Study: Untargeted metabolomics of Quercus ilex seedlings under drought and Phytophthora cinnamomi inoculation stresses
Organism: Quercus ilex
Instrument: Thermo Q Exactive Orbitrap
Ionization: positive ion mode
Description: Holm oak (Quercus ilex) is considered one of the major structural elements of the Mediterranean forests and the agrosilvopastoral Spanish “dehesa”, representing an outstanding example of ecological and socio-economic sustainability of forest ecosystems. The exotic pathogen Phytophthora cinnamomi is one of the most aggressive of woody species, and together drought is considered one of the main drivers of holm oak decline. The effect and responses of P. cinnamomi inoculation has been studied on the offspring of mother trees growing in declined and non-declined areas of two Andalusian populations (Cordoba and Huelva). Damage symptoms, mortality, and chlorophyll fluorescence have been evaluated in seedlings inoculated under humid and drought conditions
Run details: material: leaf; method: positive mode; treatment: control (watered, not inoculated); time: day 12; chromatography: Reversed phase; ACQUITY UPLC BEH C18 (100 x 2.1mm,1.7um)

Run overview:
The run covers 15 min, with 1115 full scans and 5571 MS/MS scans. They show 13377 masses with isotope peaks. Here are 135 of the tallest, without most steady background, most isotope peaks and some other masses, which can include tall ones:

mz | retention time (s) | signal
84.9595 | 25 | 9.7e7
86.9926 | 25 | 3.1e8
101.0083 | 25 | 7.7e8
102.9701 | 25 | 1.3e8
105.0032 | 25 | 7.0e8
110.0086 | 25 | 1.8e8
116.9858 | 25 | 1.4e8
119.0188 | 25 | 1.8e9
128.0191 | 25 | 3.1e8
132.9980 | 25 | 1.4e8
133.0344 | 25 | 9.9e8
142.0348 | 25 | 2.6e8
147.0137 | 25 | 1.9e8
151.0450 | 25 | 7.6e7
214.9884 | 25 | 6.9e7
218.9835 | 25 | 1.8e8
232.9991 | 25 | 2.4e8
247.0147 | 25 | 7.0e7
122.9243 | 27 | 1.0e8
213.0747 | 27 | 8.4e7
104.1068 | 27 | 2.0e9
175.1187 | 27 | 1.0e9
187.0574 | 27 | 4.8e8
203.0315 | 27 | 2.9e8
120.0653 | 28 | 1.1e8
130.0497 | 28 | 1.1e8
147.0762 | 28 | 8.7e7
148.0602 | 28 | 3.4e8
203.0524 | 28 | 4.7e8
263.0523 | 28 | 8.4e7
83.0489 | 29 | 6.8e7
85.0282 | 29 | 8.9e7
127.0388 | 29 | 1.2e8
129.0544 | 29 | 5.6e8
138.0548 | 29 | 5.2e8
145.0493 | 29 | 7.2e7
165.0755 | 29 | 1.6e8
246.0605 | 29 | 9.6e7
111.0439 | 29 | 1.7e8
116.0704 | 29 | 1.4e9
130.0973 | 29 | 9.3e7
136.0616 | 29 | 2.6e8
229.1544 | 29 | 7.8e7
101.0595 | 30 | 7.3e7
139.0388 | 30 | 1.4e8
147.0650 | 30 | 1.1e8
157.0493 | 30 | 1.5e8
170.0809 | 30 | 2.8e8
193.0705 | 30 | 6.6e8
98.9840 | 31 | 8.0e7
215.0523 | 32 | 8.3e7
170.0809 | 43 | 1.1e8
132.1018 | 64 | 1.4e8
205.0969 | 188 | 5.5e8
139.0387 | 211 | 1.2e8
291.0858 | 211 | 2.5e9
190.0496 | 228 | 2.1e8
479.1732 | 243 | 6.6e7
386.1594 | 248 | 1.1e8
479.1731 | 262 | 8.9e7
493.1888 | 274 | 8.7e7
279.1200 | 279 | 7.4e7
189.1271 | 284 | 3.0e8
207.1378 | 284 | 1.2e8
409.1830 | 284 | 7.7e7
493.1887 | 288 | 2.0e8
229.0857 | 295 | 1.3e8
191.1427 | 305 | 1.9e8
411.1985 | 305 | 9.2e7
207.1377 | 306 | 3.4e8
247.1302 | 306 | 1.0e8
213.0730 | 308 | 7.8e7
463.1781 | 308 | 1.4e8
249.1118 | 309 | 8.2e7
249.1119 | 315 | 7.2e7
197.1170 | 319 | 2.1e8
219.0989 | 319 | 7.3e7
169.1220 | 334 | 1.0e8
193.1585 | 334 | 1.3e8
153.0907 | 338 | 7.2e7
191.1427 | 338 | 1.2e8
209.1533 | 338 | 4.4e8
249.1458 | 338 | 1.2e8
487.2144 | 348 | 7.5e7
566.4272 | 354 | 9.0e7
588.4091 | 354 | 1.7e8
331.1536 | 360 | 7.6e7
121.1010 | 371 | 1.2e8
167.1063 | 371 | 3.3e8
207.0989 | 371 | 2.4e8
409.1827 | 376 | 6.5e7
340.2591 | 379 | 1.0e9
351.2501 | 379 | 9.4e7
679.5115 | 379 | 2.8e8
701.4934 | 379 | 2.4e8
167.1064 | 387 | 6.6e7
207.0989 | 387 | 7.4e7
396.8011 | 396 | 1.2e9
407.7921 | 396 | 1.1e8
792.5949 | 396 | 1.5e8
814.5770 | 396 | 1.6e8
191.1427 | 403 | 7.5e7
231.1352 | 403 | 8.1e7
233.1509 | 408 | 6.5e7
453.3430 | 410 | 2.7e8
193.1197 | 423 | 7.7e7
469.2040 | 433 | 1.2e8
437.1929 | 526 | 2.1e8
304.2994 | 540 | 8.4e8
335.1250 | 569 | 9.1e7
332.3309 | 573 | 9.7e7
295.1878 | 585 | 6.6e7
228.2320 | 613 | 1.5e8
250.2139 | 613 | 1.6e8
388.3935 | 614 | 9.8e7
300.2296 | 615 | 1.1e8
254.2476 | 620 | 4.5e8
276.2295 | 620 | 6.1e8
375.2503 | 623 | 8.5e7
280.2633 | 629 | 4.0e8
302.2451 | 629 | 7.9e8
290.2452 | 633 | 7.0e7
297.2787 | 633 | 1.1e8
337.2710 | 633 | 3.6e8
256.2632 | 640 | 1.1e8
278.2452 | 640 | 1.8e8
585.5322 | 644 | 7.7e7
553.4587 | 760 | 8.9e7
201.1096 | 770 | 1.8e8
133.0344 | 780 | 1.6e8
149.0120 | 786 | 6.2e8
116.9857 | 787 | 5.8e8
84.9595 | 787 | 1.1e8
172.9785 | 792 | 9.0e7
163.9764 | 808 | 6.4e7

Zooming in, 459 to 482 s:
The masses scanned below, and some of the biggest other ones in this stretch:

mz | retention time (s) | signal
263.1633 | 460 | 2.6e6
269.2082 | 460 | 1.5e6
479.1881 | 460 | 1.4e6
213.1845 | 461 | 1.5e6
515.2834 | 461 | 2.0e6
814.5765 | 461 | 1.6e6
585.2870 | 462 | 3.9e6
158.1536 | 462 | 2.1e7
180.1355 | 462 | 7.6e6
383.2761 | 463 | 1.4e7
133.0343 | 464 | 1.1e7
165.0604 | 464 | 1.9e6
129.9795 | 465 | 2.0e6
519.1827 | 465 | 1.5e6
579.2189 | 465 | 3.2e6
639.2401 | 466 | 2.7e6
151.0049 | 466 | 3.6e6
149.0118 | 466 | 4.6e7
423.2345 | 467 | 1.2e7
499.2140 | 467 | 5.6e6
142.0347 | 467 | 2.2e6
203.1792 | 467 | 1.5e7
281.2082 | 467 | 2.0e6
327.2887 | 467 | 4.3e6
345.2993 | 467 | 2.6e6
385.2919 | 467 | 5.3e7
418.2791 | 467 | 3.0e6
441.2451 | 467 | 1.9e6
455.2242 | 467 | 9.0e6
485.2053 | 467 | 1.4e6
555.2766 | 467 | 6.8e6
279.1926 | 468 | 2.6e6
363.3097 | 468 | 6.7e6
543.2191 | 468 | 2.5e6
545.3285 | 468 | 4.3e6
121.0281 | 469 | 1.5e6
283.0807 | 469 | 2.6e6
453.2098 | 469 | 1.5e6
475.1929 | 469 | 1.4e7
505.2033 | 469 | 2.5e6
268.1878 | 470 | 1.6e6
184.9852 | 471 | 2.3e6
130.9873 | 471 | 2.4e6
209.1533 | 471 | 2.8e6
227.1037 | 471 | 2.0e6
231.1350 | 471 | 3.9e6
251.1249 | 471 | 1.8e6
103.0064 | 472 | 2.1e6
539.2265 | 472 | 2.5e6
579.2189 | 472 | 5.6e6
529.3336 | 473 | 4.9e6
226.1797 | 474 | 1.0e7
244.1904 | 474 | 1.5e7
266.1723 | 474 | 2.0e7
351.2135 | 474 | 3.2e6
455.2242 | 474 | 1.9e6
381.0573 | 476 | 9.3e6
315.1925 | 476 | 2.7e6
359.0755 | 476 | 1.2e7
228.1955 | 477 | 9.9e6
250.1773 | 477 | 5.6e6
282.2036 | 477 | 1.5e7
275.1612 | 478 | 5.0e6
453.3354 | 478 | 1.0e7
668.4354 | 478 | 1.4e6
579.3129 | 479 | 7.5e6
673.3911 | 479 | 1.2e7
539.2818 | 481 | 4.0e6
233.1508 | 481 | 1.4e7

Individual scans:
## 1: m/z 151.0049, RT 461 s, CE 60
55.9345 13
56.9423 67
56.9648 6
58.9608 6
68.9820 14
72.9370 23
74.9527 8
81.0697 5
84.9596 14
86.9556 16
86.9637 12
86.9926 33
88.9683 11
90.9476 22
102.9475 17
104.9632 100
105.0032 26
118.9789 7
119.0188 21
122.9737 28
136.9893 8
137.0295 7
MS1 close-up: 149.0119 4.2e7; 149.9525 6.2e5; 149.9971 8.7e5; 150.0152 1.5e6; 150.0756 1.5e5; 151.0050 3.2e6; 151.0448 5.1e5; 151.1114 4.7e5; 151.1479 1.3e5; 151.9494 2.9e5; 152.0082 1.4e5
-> Likely inorganic or metal-containing ion.

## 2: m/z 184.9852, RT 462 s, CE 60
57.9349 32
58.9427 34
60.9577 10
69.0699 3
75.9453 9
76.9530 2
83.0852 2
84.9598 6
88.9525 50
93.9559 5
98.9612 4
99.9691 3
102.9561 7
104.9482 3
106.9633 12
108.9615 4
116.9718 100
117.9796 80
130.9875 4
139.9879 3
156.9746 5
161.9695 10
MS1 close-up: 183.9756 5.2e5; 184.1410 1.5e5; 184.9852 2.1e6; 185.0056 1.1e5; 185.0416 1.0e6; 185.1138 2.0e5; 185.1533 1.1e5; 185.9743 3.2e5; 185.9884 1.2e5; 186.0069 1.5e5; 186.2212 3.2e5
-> Likely inorganic or metal-containing ion.

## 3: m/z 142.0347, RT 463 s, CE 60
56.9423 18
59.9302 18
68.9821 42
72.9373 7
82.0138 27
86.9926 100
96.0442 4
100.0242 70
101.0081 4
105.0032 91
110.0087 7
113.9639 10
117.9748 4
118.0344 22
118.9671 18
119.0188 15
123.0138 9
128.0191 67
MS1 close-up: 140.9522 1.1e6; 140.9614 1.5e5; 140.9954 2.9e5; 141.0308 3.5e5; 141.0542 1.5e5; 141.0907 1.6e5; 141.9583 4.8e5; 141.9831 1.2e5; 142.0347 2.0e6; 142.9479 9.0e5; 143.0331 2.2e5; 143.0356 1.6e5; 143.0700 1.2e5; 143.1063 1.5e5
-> Losses from the precursor: C2H2O to 100.0242, C2H4O2 to 82.0138. No confident formula. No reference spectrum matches.

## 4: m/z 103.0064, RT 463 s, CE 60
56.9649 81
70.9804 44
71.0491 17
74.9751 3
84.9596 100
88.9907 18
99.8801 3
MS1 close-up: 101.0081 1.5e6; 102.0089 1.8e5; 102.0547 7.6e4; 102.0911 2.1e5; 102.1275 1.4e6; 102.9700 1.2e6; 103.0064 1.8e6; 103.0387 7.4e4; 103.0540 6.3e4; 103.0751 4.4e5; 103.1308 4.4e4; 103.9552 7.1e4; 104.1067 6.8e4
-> Likely inorganic or metal-containing ion. The spectrum may be mixed.

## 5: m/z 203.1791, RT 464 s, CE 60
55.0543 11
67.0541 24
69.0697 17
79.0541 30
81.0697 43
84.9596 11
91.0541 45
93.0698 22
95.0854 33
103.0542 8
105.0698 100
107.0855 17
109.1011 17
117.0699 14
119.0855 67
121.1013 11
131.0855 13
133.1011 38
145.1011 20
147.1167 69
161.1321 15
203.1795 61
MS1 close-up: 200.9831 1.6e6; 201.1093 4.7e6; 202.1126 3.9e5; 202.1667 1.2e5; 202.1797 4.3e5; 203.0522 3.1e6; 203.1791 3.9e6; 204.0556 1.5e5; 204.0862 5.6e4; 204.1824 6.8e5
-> Ion formula C15H23+; adduct and structure open.
Peak assignments: 203.1795 = precursor | 161.1321 = C12H17+ | 147.1167 = C11H15+ | 145.1011 = C11H13+ | 133.1011 = C10H13+ | 131.0855 = C10H11+ | 121.1013 = C9H13+ | 119.0855 = C9H11+ | 117.0699 = C9H9+ | 109.1011 = C8H13+ | 107.0855 = C8H11+ | 105.0698 = C8H9+ | 103.0542 = C8H7+ | 95.0854 = C7H11+ | 93.0698 = C7H9+ | 91.0541 = C7H7+ | 81.0697 = C6H9+ | 79.0541 = C6H7+ | 69.0697 = C5H9+ | 67.0541 = C5H7+ | 55.0543 = C4H7+

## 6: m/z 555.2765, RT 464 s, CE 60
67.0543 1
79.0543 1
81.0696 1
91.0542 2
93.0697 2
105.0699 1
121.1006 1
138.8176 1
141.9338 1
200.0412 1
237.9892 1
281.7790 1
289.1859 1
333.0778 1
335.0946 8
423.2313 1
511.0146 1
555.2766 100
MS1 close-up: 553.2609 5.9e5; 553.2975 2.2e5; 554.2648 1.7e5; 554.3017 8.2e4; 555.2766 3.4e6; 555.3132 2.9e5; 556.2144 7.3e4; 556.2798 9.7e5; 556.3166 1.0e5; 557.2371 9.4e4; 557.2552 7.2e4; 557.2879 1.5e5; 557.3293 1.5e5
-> Tentative composition C26H44NaO11+. Another ion of the same compound would help confirm this.
Peak assignments: 555.2766 = precursor | 335.0946 = C11H20NaO10+ | 121.1006 = C9H13+ | 105.0699 = C8H9+ | 93.0697 = C7H9+ | 91.0542 = C7H7+ | 81.0696 = C6H9+ | 79.0543 = C6H7+ | 67.0543 = C5H7+

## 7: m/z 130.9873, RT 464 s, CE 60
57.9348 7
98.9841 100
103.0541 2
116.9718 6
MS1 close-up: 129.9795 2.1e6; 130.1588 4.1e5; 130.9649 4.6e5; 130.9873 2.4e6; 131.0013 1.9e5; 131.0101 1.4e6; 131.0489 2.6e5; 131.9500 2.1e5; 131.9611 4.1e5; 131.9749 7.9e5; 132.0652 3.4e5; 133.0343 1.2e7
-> Likely inorganic or metal-containing ion. The spectrum may be mixed.

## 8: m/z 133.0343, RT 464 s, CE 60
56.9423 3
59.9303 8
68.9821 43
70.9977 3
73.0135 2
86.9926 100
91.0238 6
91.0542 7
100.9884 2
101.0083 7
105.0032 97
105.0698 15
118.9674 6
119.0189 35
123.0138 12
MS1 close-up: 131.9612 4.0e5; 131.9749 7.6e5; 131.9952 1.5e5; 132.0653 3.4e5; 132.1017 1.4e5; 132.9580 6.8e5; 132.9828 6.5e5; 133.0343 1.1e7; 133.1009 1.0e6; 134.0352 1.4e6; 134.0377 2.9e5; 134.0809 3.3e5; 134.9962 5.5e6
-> Reads as magnesium adduct ion (MgC3H9O4+).

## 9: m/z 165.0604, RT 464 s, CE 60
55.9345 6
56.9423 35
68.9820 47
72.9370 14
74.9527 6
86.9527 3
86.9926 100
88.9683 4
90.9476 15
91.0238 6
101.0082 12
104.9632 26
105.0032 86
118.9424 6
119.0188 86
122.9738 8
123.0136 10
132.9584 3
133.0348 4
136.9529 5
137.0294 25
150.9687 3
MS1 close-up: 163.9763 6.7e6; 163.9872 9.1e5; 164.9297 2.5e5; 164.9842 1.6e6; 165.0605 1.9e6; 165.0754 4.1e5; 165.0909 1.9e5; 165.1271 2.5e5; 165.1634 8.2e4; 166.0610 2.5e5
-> Reads as magnesium adduct ion (MgC4H13O5+). The spectrum may be mixed.

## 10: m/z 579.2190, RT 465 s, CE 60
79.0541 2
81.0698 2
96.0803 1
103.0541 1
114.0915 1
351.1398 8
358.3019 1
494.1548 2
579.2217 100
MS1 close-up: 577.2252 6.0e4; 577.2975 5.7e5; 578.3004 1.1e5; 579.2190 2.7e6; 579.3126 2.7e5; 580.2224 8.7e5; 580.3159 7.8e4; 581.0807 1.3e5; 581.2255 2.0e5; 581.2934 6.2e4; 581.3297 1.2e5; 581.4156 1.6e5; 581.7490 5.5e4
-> Small ions: 114.0915 C6H12NO+, 103.0541 C8H7+, 96.0803 C6H10N+, 81.0698 C6H9+, 79.0541 C6H7+. No confident formula. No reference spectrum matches.

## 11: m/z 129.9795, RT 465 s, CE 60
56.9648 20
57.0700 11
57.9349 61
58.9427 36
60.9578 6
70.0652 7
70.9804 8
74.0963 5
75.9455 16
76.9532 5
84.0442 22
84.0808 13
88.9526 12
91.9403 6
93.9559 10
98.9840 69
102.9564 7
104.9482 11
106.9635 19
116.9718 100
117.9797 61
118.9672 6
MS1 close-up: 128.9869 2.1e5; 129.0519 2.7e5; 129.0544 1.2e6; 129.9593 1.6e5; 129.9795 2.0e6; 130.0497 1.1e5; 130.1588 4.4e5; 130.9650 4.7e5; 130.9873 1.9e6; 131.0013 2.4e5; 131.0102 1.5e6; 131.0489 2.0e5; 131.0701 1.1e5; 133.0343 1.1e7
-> Likely inorganic or metal-containing ion.

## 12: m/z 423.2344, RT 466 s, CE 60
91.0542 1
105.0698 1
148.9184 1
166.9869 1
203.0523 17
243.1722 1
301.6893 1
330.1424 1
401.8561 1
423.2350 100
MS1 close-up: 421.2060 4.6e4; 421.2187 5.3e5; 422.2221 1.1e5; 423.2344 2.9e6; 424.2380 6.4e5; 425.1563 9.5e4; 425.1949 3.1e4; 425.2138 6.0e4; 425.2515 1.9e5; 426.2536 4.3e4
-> Likely formula C21H36O7 ([M+Na]+, ion C21H36NaO7+).
Peak assignments: 423.2350 = precursor | 243.1722 = C15H24NaO+ | 203.0523 = C6H12NaO6+ | 105.0698 = C8H9+ | 91.0542 = C7H7+

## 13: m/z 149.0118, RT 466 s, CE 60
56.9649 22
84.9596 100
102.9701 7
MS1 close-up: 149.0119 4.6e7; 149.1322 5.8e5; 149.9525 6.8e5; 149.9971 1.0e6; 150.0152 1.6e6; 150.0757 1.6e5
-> Reads as calcium adduct ion (CaC3H9O4+).

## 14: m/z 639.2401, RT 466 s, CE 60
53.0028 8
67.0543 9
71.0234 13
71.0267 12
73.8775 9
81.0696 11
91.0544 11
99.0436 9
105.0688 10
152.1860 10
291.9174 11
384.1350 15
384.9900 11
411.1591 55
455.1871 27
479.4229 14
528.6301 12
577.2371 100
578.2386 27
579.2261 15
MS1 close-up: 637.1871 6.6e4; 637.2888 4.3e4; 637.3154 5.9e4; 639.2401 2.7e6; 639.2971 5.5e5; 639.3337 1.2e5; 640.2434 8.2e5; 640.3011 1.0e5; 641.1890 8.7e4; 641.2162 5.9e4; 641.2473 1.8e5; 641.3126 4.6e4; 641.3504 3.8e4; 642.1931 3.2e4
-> Small ions: 99.0436 C5H7O2+, 91.0544 C7H7+, 81.0696 C6H9+, 67.0543 C5H7+. No confident formula. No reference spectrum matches.

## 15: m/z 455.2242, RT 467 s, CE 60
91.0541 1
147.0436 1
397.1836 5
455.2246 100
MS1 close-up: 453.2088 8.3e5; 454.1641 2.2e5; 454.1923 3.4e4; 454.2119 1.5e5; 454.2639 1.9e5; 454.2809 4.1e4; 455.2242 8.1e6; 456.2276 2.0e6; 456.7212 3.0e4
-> Tentative composition C21H36NaO9+.
Peak assignments: 455.2246 = precursor | 397.1836 = C18H30NaO8+ | 147.0436 = C9H7O2+ | 91.0541 = C7H7+

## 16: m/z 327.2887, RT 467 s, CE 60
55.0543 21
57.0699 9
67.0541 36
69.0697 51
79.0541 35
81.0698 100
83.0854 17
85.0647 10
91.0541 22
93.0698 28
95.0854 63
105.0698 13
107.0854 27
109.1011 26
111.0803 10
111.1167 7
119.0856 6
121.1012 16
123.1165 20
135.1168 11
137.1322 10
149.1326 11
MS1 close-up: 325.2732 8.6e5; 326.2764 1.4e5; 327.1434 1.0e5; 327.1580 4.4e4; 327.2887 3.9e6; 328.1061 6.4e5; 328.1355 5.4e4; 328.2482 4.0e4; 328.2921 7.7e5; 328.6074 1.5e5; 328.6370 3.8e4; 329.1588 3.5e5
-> Ion formula C20H39O3+; adduct and structure open.
Peak assignments: 149.1326 = C11H17+ | 137.1322 = C10H17+ | 135.1168 = C10H15+ | 123.1165 = C9H15+ | 121.1012 = C9H13+ | 119.0856 = C9H11+ | 111.1167 = C8H15+ | 111.0803 = C7H11O+ | 109.1011 = C8H13+ | 107.0854 = C8H11+ | 105.0698 = C8H9+ | 95.0854 = C7H11+ | 93.0698 = C7H9+ | 91.0541 = C7H7+ | 85.0647 = C5H9O+ | 83.0854 = C6H11+ | 81.0698 = C6H9+ | 79.0541 = C6H7+ | 69.0697 = C5H9+ | 67.0541 = C5H7+ | 57.0699 = C4H9+ | 55.0543 = C4H7+

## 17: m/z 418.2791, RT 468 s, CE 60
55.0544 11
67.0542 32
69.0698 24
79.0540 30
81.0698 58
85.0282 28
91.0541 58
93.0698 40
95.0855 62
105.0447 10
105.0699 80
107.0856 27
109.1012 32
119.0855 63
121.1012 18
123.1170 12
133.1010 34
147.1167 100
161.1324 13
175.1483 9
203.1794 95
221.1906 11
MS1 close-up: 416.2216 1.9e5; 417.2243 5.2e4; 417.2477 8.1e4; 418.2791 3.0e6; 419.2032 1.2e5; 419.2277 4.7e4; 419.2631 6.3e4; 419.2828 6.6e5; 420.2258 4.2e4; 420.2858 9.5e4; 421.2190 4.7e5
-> Elutes with scan 12, and the two masses fit one molecule, C21H36O7, as [M+Na]+ there and [M+NH4]+ here. So this ion is probably C21H40NO7+.
Peak assignments: 221.1906 = C15H25O+ | 203.1794 = C15H23+ | 175.1483 = C13H19+ | 161.1324 = C12H17+ | 147.1167 = C11H15+ | 133.1010 = C10H13+ | 123.1170 = C9H15+ | 121.1012 = C9H13+ | 119.0855 = C9H11+ | 109.1012 = C8H13+ | 107.0856 = C8H11+ | 105.0699 = C8H9+ | 95.0855 = C7H11+ | 93.0698 = C7H9+ | 91.0541 = C7H7+ | 85.0282 = C4H5O2+ | 81.0698 = C6H9+ | 79.0540 = C6H7+ | 69.0698 = C5H9+ | 67.0542 = C5H7+ | 55.0544 = C4H7+

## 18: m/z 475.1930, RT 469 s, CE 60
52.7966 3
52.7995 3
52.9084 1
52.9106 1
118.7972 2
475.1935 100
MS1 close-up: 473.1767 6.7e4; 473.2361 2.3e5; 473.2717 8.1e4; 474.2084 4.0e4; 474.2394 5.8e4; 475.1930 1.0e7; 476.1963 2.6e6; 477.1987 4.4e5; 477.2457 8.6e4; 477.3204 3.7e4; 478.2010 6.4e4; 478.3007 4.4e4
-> Tentative composition C23H32NaO9+. Another ion of the same compound would help confirm this.

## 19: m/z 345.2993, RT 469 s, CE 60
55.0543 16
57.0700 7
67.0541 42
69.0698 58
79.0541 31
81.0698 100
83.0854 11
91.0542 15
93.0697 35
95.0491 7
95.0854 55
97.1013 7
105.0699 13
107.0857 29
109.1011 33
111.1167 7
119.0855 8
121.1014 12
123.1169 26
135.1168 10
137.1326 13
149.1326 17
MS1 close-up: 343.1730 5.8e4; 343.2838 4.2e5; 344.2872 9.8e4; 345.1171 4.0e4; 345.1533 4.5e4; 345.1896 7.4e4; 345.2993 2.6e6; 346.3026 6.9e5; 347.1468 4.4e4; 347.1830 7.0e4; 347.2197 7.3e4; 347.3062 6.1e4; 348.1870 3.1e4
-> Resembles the [M+H]+ spectrum of FA 18:1;O2 (m/z 315.2530); the precursor differs by +C2H6. That gives C20H40O4 ([M+H]+). The formula is firmer than the structure.
Peak assignments: 149.1326 = C11H17+ | 137.1326 = C10H17+ | 135.1168 = C10H15+ | 123.1169 = C9H15+ | 121.1014 = C9H13+ | 119.0855 = C9H11+ | 111.1167 = C8H15+ | 109.1011 = C8H13+ | 107.0857 = C8H11+ | 105.0699 = C8H9+ | 97.1013 = C7H13+ | 95.0854 = C7H11+ | 93.0697 = C7H9+ | 91.0542 = C7H7+ | 83.0854 = C6H11+ | 81.0698 = C6H9+ | 79.0541 = C6H7+ | 69.0698 = C5H9+ | 67.0541 = C5H7+ | 57.0700 = C4H9+ | 55.0543 = C4H7+

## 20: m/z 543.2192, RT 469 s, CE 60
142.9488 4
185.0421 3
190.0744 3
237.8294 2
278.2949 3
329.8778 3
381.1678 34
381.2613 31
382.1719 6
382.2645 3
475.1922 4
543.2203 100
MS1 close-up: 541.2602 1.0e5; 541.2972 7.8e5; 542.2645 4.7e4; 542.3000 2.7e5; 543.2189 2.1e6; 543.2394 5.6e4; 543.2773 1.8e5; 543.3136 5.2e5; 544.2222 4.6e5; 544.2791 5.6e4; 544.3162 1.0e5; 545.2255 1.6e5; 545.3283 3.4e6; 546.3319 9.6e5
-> Ion formula C24H40KO11+; adduct and structure open. Another ion of the same compound would help confirm this.

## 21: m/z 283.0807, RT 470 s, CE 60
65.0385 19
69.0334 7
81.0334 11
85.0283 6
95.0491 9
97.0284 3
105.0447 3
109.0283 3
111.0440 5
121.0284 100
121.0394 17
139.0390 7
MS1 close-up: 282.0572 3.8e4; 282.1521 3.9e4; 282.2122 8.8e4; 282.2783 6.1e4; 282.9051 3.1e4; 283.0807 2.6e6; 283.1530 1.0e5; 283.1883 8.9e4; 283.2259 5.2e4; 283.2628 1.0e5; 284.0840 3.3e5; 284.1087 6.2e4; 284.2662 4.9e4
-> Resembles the [M+H-H2O]+ spectrum of Glucopyranose, 1-O-[(2E)-3-(2-hydroxyphenyl)-1-oxo-2-propen-1-yl]- (O=C(C=Cc1ccccc1O)OC1OC(CO)C(O)C(O)C1O, m/z 309.0969); the precursor differs by -C2H2. That gives C13H15O7+. Treat the relationship as a lead only.
Peak assignments: 139.0390 = C7H7O3+ | 121.0284 = C7H5O2+ | 109.0283 = C6H5O2+ | 85.0283 = C4H5O2+ | 81.0334 = C5H5O+ | 69.0334 = C4H5O+ | 65.0385 = C5H5+

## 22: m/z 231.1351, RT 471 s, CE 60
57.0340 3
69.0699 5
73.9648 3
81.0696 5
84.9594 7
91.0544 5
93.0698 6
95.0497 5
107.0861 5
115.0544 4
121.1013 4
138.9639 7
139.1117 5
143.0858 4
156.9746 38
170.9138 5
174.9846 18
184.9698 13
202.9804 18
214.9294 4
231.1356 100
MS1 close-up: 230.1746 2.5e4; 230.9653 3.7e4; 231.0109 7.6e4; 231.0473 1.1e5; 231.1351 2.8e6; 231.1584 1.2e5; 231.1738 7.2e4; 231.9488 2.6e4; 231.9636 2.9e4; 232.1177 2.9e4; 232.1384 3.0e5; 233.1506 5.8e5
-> Likely inorganic or metal-containing ion.

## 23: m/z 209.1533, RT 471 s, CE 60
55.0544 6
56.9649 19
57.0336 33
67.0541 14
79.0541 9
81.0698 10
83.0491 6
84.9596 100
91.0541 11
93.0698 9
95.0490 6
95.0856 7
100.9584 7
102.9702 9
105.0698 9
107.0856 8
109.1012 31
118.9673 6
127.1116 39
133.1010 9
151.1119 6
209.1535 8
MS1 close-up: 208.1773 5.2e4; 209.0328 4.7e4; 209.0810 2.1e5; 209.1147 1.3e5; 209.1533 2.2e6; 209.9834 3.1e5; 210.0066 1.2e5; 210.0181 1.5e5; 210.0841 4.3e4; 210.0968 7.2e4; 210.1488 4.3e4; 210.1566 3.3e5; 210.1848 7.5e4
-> Likely formula C13H20O2 ([M+H]+, ion C13H21O2+).
Peak assignments: 209.1535 = precursor | 151.1119 = C10H15O+ | 133.1010 = C10H13+ | 127.1116 = C8H15O+ | 109.1012 = C8H13+ | 107.0856 = C8H11+ | 105.0698 = C8H9+ | 95.0856 = C7H11+ | 95.0490 = C6H7O+ | 93.0698 = C7H9+ | 91.0541 = C7H7+ | 83.0491 = C5H7O+ | 81.0698 = C6H9+ | 79.0541 = C6H7+ | 67.0541 = C5H7+ | 57.0336 = C3H5O+ | 55.0544 = C4H7+

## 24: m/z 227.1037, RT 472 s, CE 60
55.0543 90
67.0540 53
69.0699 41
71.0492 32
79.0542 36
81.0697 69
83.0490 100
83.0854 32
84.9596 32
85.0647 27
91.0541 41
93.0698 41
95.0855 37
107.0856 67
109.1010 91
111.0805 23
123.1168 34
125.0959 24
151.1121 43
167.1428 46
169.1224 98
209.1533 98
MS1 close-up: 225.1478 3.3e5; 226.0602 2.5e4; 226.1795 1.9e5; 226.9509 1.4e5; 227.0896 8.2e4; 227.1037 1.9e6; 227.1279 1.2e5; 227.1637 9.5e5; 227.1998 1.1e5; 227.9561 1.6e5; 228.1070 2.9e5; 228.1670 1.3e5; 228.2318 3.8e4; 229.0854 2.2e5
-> Small ions: 125.0959 C8H13O+, 123.1168 C9H15+, 111.0805 C7H11O+, 109.1010 C8H13+, 107.0856 C8H11+, 95.0855 C7H11+, 93.0698 C7H9+, 91.0541 C7H7+, 85.0647 C5H9O+, 83.0854 C6H11+, 83.0490 C5H7O+, 81.0697 C6H9+, 79.0542 C6H7+, 71.0492 C4H7O+, 69.0699 C5H9+, 67.0540 C5H7+, 55.0543 C4H7+. Commonly read as 91.0541 (benzyl or tropylium), though other structures fit. No confident formula. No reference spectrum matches.

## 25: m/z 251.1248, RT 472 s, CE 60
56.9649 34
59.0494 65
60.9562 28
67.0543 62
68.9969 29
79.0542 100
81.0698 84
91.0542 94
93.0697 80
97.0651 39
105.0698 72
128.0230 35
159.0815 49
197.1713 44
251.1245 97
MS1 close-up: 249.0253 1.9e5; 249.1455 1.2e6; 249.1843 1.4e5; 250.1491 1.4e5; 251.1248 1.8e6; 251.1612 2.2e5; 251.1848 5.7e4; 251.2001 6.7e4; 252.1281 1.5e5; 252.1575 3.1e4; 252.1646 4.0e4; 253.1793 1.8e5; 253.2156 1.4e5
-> Tentative composition C12H20NaO4+. The call may need more than this one scan.
Peak assignments: 251.1245 = precursor | 105.0698 = C8H9+ | 97.0651 = C6H9O+ | 93.0697 = C7H9+ | 91.0542 = C7H7+ | 81.0698 = C6H9+ | 79.0542 = C6H7+ | 68.9969 = C3HO2+ | 67.0543 = C5H7+ | 59.0494 = C3H7O+

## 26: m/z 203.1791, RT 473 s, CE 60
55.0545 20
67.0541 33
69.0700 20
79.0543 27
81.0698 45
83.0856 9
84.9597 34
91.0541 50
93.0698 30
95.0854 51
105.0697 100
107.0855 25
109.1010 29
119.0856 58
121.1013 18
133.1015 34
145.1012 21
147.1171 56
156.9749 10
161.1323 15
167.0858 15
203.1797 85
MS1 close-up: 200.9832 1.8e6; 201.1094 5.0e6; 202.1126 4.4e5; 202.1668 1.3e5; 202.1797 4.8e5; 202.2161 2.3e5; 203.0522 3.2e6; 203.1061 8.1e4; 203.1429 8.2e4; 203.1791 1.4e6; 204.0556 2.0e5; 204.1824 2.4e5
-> Ion formula C15H23+; adduct and structure open.
Peak assignments: 203.1797 = precursor | 161.1323 = C12H17+ | 147.1171 = C11H15+ | 145.1012 = C11H13+ | 133.1015 = C10H13+ | 121.1013 = C9H13+ | 119.0856 = C9H11+ | 109.1010 = C8H13+ | 107.0855 = C8H11+ | 105.0697 = C8H9+ | 95.0854 = C7H11+ | 93.0698 = C7H9+ | 91.0541 = C7H7+ | 83.0856 = C6H11+ | 81.0698 = C6H9+ | 79.0543 = C6H7+ | 69.0700 = C5H9+ | 67.0541 = C5H7+ | 55.0545 = C4H7+

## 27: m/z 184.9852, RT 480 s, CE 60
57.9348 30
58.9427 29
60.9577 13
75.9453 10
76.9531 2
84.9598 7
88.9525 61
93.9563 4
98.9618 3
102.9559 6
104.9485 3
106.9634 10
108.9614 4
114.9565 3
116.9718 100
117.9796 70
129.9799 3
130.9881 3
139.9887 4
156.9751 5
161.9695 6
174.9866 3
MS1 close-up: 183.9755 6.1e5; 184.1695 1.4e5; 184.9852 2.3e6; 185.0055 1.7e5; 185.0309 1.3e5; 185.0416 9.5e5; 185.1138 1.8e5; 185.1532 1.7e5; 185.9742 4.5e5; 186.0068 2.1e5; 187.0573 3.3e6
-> Likely inorganic or metal-containing ion.

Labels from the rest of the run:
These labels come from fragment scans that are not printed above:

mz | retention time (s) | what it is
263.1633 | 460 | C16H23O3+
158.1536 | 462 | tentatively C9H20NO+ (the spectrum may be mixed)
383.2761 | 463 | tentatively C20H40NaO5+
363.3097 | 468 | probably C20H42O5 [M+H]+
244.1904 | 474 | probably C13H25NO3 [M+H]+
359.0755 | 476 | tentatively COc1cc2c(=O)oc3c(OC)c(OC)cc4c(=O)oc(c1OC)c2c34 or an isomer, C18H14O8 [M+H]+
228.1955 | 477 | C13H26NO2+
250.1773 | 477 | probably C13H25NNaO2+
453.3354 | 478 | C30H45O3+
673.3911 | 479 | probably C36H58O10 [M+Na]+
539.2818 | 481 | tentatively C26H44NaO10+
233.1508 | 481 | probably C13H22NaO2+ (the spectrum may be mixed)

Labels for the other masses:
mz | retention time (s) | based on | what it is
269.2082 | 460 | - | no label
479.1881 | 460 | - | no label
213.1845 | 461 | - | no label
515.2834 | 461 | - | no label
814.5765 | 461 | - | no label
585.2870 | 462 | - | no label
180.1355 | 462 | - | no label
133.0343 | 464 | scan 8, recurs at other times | probably a magnesium adduct ion (perhaps background, or a peak's tail)
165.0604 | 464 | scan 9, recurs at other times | probably a magnesium adduct ion (perhaps background, or a peak's tail)
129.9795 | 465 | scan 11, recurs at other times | probably an inorganic or metal-containing ion (perhaps background, or a peak's tail)
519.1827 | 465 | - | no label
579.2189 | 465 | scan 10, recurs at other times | no label (perhaps background, or a peak's tail)
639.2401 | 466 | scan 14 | no label
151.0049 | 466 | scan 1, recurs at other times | probably an inorganic or metal-containing ion (perhaps background, or a peak's tail)
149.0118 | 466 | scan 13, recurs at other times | probably a calcium adduct ion (perhaps background, or a peak's tail)
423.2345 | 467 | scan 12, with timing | probably [M+Na]+ of the molecule that gives 418.2791 (C21H36O7)
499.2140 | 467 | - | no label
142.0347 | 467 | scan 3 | no label
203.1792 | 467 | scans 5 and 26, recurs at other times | C15H23+ (perhaps background, or a peak's tail)
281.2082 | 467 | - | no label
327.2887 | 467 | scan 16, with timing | probably [M+H-2H2O]+ of the molecule that gives 363.3097 (C20H42O5)
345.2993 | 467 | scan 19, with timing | probably [M+H-H2O]+ of the molecule that gives 363.3097 (C20H42O5)
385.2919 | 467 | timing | probably [M+Na]+ of the molecule that gives 363.3097 (C20H42O5)
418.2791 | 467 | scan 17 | probably C21H36O7 [M+NH4]+
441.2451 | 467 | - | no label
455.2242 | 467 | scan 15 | tentatively C21H36NaO9+
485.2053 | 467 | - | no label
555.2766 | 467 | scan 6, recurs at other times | tentatively C26H44NaO11+ (perhaps background, or a peak's tail)
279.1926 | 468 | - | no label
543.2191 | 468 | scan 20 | probably C24H40KO11+
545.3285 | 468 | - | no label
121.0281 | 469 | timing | probably an in-source fragment of the molecule that gives 283.0807 (C13H15O7+)
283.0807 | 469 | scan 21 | C13H15O7+
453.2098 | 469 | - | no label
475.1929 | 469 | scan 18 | tentatively C23H32NaO9+
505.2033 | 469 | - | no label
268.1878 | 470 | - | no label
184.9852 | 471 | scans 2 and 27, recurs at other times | probably an inorganic or metal-containing ion (perhaps background, or a peak's tail)
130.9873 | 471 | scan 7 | probably an inorganic or metal-containing ion
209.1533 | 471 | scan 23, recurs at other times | probably C13H20O2 [M+H]+ (perhaps background, or a peak's tail)
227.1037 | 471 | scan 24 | no label
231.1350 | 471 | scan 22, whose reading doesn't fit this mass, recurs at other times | no label (perhaps background, or a peak's tail)
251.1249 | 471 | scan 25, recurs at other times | tentatively C12H20NaO4+ (perhaps background, or a peak's tail)
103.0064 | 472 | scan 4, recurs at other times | probably an inorganic or metal-containing ion (perhaps background, or a peak's tail)
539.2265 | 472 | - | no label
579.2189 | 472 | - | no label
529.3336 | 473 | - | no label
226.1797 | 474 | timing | probably [M+H-H2O]+ of the molecule that gives 244.1904 (C13H25NO3)
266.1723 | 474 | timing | probably [M+Na]+ of the molecule that gives 244.1904 (C13H25NO3)
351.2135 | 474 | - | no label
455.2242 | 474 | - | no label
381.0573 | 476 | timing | probably [M+Na]+ of the molecule that gives 359.0755 (C18H14O8)
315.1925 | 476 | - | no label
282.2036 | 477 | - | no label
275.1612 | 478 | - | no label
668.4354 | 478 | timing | probably [M+NH4]+ of the molecule that gives 673.3911 (C36H58O10)
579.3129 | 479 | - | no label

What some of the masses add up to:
- At 467 s, 2 masses probably come from one molecule, C21H36O7: 418.2791 [M+NH4]+ and 423.2345 [M+Na]+.
- At 468 s, 4 masses probably come from one molecule, C20H42O5: 363.3097 [M+H]+, 385.2919 [M+Na]+, 345.2993 [M+H-H2O]+ and 327.2887 [M+H-2H2O]+.
- At 474 s, 3 masses probably come from one molecule, C13H25NO3: 244.1904 [M+H]+, 266.1723 [M+Na]+ and 226.1797 [M+H-H2O]+.
- At 476 s, 2 masses probably come from one molecule, tentatively COc1cc2c(=O)oc3c(OC)c(OC)cc4c(=O)oc(c1OC)c2c34 or an isomer (C18H14O8): 359.0755 [M+H]+ and 381.0573 [M+Na]+.
- At 479 s, 2 masses probably come from one molecule, C36H58O10: 673.3911 [M+Na]+ and 668.4354 [M+NH4]+.